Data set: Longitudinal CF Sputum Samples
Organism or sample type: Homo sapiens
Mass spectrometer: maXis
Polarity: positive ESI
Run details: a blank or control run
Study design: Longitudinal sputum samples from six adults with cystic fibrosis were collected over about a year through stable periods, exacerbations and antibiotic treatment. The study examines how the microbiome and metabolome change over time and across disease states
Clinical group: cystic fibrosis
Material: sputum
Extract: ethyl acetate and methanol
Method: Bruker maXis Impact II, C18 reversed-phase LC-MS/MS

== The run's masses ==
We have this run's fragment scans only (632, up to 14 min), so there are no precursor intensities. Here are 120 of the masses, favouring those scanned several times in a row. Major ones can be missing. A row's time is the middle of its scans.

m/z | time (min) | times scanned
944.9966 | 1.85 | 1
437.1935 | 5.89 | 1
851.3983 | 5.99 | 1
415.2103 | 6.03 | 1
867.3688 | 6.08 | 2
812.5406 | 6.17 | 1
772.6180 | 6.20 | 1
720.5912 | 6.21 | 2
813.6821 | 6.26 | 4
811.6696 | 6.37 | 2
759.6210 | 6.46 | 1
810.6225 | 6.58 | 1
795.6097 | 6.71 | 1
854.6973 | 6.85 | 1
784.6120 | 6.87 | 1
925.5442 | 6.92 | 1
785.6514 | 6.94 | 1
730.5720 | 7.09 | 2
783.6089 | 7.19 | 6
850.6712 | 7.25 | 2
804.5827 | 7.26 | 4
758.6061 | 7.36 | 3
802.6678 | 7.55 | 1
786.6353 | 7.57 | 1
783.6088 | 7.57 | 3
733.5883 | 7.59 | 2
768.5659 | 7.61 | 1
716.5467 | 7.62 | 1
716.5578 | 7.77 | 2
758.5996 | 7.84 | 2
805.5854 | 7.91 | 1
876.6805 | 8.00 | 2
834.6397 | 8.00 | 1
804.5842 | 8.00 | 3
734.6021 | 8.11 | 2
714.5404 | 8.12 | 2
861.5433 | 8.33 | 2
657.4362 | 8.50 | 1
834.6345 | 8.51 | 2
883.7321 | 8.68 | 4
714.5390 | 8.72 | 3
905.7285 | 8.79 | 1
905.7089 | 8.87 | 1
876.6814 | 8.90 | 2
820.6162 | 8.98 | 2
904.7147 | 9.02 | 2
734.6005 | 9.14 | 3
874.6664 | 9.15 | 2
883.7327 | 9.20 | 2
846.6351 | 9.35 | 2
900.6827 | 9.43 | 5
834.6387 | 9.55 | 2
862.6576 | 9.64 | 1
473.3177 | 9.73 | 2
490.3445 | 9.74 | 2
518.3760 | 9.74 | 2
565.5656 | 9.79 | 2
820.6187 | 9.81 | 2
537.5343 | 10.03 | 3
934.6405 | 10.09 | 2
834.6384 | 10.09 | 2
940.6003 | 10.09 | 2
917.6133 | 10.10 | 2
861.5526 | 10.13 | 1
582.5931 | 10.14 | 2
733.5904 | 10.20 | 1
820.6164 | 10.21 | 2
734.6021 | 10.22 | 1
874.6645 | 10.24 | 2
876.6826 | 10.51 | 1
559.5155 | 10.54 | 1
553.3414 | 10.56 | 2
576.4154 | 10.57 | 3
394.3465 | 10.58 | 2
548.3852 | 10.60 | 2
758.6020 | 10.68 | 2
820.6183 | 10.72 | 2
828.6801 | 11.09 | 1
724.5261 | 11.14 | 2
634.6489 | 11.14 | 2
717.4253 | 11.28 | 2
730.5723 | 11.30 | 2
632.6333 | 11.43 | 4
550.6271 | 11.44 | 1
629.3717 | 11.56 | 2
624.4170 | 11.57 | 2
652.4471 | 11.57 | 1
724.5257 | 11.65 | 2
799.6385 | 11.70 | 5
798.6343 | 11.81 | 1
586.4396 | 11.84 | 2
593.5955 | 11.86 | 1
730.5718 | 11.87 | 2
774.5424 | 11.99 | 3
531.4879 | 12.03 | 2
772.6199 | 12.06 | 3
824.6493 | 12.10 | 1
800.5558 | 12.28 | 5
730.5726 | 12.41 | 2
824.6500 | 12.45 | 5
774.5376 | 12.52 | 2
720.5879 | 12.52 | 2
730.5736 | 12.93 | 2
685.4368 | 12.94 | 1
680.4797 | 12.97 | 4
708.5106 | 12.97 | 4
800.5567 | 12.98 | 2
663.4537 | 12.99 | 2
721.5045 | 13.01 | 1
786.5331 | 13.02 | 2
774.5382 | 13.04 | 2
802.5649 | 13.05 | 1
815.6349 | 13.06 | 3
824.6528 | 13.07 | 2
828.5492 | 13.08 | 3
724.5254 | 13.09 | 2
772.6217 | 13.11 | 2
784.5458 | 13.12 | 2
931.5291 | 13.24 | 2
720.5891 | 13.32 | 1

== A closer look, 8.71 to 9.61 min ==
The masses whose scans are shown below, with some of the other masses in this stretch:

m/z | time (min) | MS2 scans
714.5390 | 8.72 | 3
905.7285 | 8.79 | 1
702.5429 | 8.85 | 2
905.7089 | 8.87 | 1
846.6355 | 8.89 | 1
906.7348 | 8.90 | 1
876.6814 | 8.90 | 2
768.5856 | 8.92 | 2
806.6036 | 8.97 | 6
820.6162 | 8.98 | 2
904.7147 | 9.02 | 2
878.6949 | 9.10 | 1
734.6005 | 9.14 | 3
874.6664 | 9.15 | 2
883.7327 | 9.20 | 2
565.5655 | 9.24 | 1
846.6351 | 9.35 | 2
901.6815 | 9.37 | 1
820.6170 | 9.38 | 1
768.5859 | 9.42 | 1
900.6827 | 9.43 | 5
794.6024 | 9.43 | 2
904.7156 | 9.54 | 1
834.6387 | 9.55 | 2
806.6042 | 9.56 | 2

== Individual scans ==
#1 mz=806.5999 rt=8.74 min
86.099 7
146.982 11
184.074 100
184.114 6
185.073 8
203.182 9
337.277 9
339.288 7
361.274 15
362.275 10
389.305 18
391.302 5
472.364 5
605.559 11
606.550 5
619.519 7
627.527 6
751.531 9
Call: Best ion formula, uncertain: C47H85NO7P+. A better scan would help confirm this. Confidence 0.53.
Annotated peaks:
  619.519: C39H72O3P+ (loss of C8H13NO4)
  389.305: C25H41O3+
  361.274: C23H37O3+
  339.288: C21H39O3+
  146.982: C4H4O4P+

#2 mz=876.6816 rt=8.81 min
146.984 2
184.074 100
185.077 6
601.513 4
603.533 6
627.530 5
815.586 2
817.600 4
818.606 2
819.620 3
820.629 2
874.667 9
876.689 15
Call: Likely formula C52H94NO7P ([M+H]+, ion C52H95NO7P+). Confidence 0.84.
Annotated peaks:
  876.689: C52H95NO7P+ (precursor)
  603.533: C39H71O4+

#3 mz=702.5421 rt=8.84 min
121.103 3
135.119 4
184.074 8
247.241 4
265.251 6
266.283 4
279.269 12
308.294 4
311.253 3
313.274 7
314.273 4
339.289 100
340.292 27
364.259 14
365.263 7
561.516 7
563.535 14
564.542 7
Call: The ion is C39H77NO7P+. Confidence 1.00. Likely class: Glycerophospholipids.
Annotated peaks:
  339.289: C21H39O3+
  313.274: C19H37O3+
  308.294: C20H38NO+
  279.269: C19H35O+
  266.283: C18H36N+
  265.251: C18H33O+

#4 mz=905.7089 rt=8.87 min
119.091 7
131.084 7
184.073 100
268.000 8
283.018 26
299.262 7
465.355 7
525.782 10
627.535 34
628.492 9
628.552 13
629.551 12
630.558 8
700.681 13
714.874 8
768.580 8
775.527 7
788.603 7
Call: Best ion formula, uncertain: C53H98N2O7P+. Confidence 0.54.
Annotated peaks:
  788.603: C51H83NO3P+
  630.558: C37H77NO4P+
  268.000: C10H7NO6P+
  131.084: C10H11+

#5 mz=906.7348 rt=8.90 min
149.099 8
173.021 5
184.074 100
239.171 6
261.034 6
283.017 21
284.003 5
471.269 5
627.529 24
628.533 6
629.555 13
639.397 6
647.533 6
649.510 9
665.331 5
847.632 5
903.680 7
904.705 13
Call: Likely formula C54H100NO7P ([M+H]+, ion C54H101NO7P+). Confidence 0.87. Likely class: Glycerophospholipids. A better scan would help confirm this.
Annotated peaks:
  649.510: C36H74O7P+
  647.533: C37H76O6P+
  173.021: C3H10O6P+

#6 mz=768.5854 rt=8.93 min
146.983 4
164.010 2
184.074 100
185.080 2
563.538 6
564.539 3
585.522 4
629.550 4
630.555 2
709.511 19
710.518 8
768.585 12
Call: Best ion formula, uncertain: C44H83NO7P+. A better scan would help confirm this. Confidence 0.63.
Annotated peaks:
  768.585: C44H83NO7P+ (precursor)
  709.511: C41H74O7P+ (loss of C3H9N)
  563.538: C37H71O3+
  146.983: C4H4O4P+

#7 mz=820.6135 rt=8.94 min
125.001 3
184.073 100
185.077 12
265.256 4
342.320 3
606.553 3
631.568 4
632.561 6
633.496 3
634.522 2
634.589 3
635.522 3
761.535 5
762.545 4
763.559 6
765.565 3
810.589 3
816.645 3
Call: Likely formula C48H86NO7P ([M+H]+, ion C48H87NO7P+). Confidence 0.76. Likely class: Glycerophospholipids. A better scan would help confirm this.
Annotated peaks:
  763.559: C45H80O7P+ (loss of C3H7N)
  632.561: C40H74NO4+ (loss of C8H13O3P)

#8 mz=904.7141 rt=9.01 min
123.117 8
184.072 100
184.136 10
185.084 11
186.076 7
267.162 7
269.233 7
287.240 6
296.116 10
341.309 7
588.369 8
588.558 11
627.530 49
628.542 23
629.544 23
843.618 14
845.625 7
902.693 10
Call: A weak lead: PC O-46:6, C54H98NO7P, [M+H]+. Confidence 0.63.
Annotated peaks:
  628.542: C37H75NO4P+
  123.117: C9H15+

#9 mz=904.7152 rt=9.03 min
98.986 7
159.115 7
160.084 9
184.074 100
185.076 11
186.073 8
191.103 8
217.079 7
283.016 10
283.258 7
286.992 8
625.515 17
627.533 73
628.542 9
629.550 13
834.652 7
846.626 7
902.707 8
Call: Likely the lipid PC O-46:6 (C54H98NO7P, [M+H]+). Confidence 0.74.
Annotated peaks:
  834.652: C53H89NO4P+
  629.550: C41H73O4+
  628.542: C37H75NO4P+
  627.533: C41H71O4+
  159.115: C12H15+

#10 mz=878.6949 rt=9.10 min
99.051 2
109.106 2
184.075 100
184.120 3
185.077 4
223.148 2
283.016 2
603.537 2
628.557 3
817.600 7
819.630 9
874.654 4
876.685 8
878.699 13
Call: Likely formula C52H96NO7P ([M+H]+, ion C52H97NO7P+). Confidence 0.83.
Annotated peaks:
  878.699: C52H97NO7P+ (precursor)
  819.630: C49H88O7P+ (loss of C3H9N)

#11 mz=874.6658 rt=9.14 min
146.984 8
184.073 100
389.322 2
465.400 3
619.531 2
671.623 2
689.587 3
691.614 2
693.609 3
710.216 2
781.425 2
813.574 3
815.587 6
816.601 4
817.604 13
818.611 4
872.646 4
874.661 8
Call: Best ion formula, uncertain: C52H93NO7P+. A better scan would help confirm this. Confidence 0.73.
Annotated peaks:
  874.661: C52H93NO7P+ (precursor)
  817.604: C49H86O7P+ (loss of C3H7N)
  815.587: C49H84O7P+ (loss of C3H9N)
  146.984: C4H4O4P+

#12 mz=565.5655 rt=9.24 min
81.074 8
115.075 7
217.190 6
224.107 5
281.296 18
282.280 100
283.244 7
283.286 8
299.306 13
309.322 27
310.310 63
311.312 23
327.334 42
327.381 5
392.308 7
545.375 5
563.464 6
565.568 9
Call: [M+H]+ of C36H72N2O2; a weak lead is N-[2-(hexadecanoylamino)ethyl]octadecanamide, CCCCCCCCCCCCCCCCCC(=O)NCCNC(=O)CCCCCCCCCCCCCCC or something close to it. Confidence 0.58.
Annotated peaks:
  565.568: C36H73N2O2+ (precursor)
  327.334: C20H43N2O+
  310.310: C20H40NO+
  299.306: C18H39N2O+
  283.244: C21H31+
  282.280: C18H36NO+
  281.296: C18H37N2+
  217.190: C11H25N2O2+
  115.075: C6H11O2+

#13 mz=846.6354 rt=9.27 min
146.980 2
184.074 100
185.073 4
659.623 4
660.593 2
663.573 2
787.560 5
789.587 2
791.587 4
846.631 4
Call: A weak lead: PC O-42:7, C50H88NO7P, [M+H]+. A better scan would help confirm this. Confidence 0.69.
Annotated peaks:
  846.631: C50H89NO7P+ (precursor)
  791.587: C47H84O7P+ (loss of C3H5N)
  787.560: C47H80O7P+ (loss of C3H9N)

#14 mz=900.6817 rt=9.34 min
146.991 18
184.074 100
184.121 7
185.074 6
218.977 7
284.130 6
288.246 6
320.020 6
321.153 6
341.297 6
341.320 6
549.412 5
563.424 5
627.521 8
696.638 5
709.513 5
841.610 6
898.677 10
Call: Likely the lipid PC O-46:8 (C54H94NO7P, [M+H]+). A better scan would help confirm this. Confidence 0.70.
Annotated peaks:
  841.610: C51H86O7P+ (loss of C3H9N)
  709.513: C41H74O7P+ (loss of C13H21N)
  341.320: C25H41+

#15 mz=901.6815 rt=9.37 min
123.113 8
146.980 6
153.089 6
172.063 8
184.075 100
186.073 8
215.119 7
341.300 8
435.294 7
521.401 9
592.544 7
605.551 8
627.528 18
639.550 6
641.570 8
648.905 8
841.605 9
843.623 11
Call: A weak lead: PC O-46:8, C54H94NO7P, [M+H]+. The selected precursor is its M+1 isotope peak. Confidence 0.64.

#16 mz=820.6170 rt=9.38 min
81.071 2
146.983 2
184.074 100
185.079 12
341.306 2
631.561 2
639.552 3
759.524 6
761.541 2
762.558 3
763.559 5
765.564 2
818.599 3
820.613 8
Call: A weak lead: PC O-40:6, C48H86NO7P, [M+H]+. A better scan would help confirm this. Confidence 0.67.
Annotated peaks:
  820.613: C48H87NO7P+ (precursor)
  763.559: C45H80O7P+ (loss of C3H7N)

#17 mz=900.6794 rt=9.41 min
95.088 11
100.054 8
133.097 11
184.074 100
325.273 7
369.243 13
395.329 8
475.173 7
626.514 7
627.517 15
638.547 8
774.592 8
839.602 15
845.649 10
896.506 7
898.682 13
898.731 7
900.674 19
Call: A weak lead: PC O-46:8, C54H94NO7P, [M+H]+. A better scan would help confirm this. Confidence 0.69.
Annotated peaks:
  900.674: C54H95NO7P+ (precursor)
  369.243: C24H33O3+
  325.273: C20H37O3+

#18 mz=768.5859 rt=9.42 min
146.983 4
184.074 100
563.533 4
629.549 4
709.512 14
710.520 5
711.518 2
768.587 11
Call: Best ion formula, uncertain: C44H83NO7P+. This ion alone may not settle the call. Confidence 0.54.
Annotated peaks:
  768.587: C44H83NO7P+ (precursor)
  709.512: C41H74O7P+ (loss of C3H9N)
  146.983: C4H4O4P+

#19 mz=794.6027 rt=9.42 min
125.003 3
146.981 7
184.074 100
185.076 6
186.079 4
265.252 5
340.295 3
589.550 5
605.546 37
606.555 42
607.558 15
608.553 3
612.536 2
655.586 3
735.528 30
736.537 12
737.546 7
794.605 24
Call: Likely formula C46H84NO7P ([M+H]+, ion C46H85NO7P+). A better scan would help confirm this. Confidence 0.72.
Annotated peaks:
  794.605: C46H85NO7P+ (precursor)
  737.546: C43H78O7P+ (loss of C3H7N)
  735.528: C43H76O7P+ (loss of C3H9N)
  605.546: C39H73O4+ (loss of C7H12NO3P)
  265.252: C18H33O+

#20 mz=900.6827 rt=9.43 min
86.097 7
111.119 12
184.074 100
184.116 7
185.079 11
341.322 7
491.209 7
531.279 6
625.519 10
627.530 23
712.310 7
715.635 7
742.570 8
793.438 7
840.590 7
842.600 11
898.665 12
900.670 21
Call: Best ion formula, uncertain: C54H95NO7P+. Confidence 0.57.
Annotated peaks:
  842.600: C50H85NO7P+ (loss of C4H10)
  742.570: C42H81NO7P+ (loss of C12H14)
  341.322: C25H41+
  86.097: C5H12N+

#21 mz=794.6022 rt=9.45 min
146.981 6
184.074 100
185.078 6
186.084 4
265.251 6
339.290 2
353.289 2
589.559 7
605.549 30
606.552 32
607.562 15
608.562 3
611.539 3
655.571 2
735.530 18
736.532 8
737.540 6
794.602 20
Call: Likely formula C46H84NO7P ([M+H]+, ion C46H85NO7P+). Confidence 0.80. Likely class: Glycerophospholipids. A better scan would help confirm this.
Annotated peaks:
  794.602: C46H85NO7P+ (precursor)
  737.540: C43H78O7P+ (loss of C3H7N)
  735.530: C43H76O7P+ (loss of C3H9N)
  606.552: C35H77NO4P+ (loss of C11H8O3)
  605.549: C39H73O4+ (loss of C7H12NO3P)
  589.559: C39H73O3+
  265.251: C18H33O+

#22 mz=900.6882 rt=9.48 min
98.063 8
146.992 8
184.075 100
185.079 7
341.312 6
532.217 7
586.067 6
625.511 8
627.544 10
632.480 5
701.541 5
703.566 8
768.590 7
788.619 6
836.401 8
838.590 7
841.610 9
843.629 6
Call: A weak lead: PC O-46:8, C54H94NO7P, [M+H]+. A better scan would help confirm this. Confidence 0.69.
Annotated peaks:
  843.629: C51H88O7P+ (loss of C3H7N)
  841.610: C51H86O7P+ (loss of C3H9N)
  701.541: C40H78O7P+ (loss of C14H17N)
  632.480: C38H67NO4P+

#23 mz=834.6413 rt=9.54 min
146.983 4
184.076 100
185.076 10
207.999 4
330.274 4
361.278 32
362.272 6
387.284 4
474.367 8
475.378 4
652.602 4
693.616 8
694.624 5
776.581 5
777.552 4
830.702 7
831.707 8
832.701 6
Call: Best ion formula, uncertain: C49H89NO7P+. A better scan would help confirm this. Confidence 0.77.
Annotated peaks:
  694.624: C43H85NO3P+ (loss of C6H4O4)
  693.616: C47H81O3+ (loss of C2H8NO4P)
  474.367: C26H53NO4P+
  207.999: C5H7NO6P+
  146.983: C4H4O4P+

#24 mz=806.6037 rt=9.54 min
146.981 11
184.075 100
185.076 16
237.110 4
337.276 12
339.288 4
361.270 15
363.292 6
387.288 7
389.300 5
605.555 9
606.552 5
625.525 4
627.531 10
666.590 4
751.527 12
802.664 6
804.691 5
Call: Best ion formula, uncertain: C47H85NO7P+. Confidence 0.74. Likely class: Glycerophospholipids.
Annotated peaks:
  627.531: C41H71O4+ (loss of C6H14NO3P)
  606.552: C35H77NO4P+
  387.288: C25H39O3+
  361.270: C23H37O3+

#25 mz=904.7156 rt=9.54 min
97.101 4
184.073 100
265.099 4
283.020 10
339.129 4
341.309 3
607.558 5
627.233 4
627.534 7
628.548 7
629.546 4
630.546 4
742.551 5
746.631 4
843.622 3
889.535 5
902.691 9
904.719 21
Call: Likely formula C54H98NO7P ([M+H]+, ion C54H99NO7P+). Confidence 0.86. Likely class: Glycerophospholipids.
Annotated peaks:
  904.719: C54H99NO7P+ (precursor)
  630.546: C40H72NO4+
  627.534: C41H71O4+
  97.101: C7H13+

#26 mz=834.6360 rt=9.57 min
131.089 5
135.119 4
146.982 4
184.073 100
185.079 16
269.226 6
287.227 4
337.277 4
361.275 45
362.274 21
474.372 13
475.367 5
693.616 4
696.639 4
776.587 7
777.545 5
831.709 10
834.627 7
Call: Best ion formula, uncertain: C49H89NO7P+.
Annotated peaks:
  834.627: C49H89NO7P+ (precursor)
  776.587: C46H83NO6P+ (loss of C3H6O)
  693.616: C47H81O3+ (loss of C2H8NO4P)
  474.372: C26H53NO4P+
  269.226: C20H29+

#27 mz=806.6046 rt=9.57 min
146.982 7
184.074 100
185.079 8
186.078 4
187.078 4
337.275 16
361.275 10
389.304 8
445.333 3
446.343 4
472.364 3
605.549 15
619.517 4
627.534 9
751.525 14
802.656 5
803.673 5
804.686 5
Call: Best ion formula, uncertain: C47H85NO7P+. Confidence 0.67. Likely class: Glycerophospholipids.
Annotated peaks:
  627.534: C41H71O4+ (loss of C6H14NO3P)
  605.549: C39H73O4+
  389.304: C25H41O3+
  361.275: C23H37O3+
  146.982: C4H4O4P+

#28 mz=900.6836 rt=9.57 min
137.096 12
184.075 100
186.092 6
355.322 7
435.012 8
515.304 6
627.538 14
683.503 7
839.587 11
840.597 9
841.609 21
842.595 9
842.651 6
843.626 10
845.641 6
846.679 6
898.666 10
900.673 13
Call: Best ion formula, uncertain: C54H95NO7P+. A better scan would help confirm this. Confidence 0.73.
Annotated peaks:
  846.679: C51H93NO6P+ (loss of C3H2O)
  845.641: C51H90O7P+ (loss of C3H5N)
  843.626: C51H88O7P+ (loss of C3H7N)
  841.609: C51H86O7P+ (loss of C3H9N)
  683.503: C39H72O7P+
  627.538: C41H71O4+
  186.092: C12H12NO+
  137.096: C9H13O+

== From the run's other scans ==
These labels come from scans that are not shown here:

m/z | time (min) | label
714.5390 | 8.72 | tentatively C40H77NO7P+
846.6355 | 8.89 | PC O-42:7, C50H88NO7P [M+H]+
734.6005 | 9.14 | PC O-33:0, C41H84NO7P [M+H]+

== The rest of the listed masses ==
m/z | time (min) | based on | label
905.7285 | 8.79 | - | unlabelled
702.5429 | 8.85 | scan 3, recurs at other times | C39H77NO7P+ (perhaps background, or a peak's tail)
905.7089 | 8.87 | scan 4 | tentatively C53H98N2O7P+
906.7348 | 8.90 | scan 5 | probably C54H100NO7P [M+H]+
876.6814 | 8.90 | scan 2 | probably C52H94NO7P [M+H]+
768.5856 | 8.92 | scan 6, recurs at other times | tentatively C44H83NO7P+ (perhaps background, or a peak's tail)
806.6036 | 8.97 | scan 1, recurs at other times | tentatively C47H85NO7P+ (perhaps background, or a peak's tail)
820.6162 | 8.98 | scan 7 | probably C48H86NO7P [M+H]+
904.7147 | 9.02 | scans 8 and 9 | likely PC O-46:6, C54H98NO7P [M+H]+
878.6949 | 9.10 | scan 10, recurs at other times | probably C52H96NO7P [M+H]+ (perhaps background, or a peak's tail)
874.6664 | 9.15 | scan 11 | tentatively C52H93NO7P+
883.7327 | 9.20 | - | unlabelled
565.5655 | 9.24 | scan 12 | tentatively N-[2-(hexadecanoylamino)ethyl]octadecanamide or an isomer, C36H72N2O2 [M+H]+, usually a lab contaminant
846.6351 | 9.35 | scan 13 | tentatively PC O-42:7, C50H88NO7P [M+H]+
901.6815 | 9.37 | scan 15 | perhaps an isotope peak of C54H95NO7P+
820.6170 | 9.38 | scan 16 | tentatively PC O-40:6, C48H86NO7P [M+H]+
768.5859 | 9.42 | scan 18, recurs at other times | tentatively C44H83NO7P+ (perhaps background, or a peak's tail)
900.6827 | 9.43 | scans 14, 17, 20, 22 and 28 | likely PC O-46:8, C54H94NO7P [M+H]+
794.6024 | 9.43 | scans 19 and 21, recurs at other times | probably C46H84NO7P [M+H]+ (perhaps background, or a peak's tail)
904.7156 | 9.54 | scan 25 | probably C54H98NO7P [M+H]+
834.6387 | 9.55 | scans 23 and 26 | tentatively C49H89NO7P+
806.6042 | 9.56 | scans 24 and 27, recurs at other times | tentatively C47H85NO7P+ (perhaps background, or a peak's tail)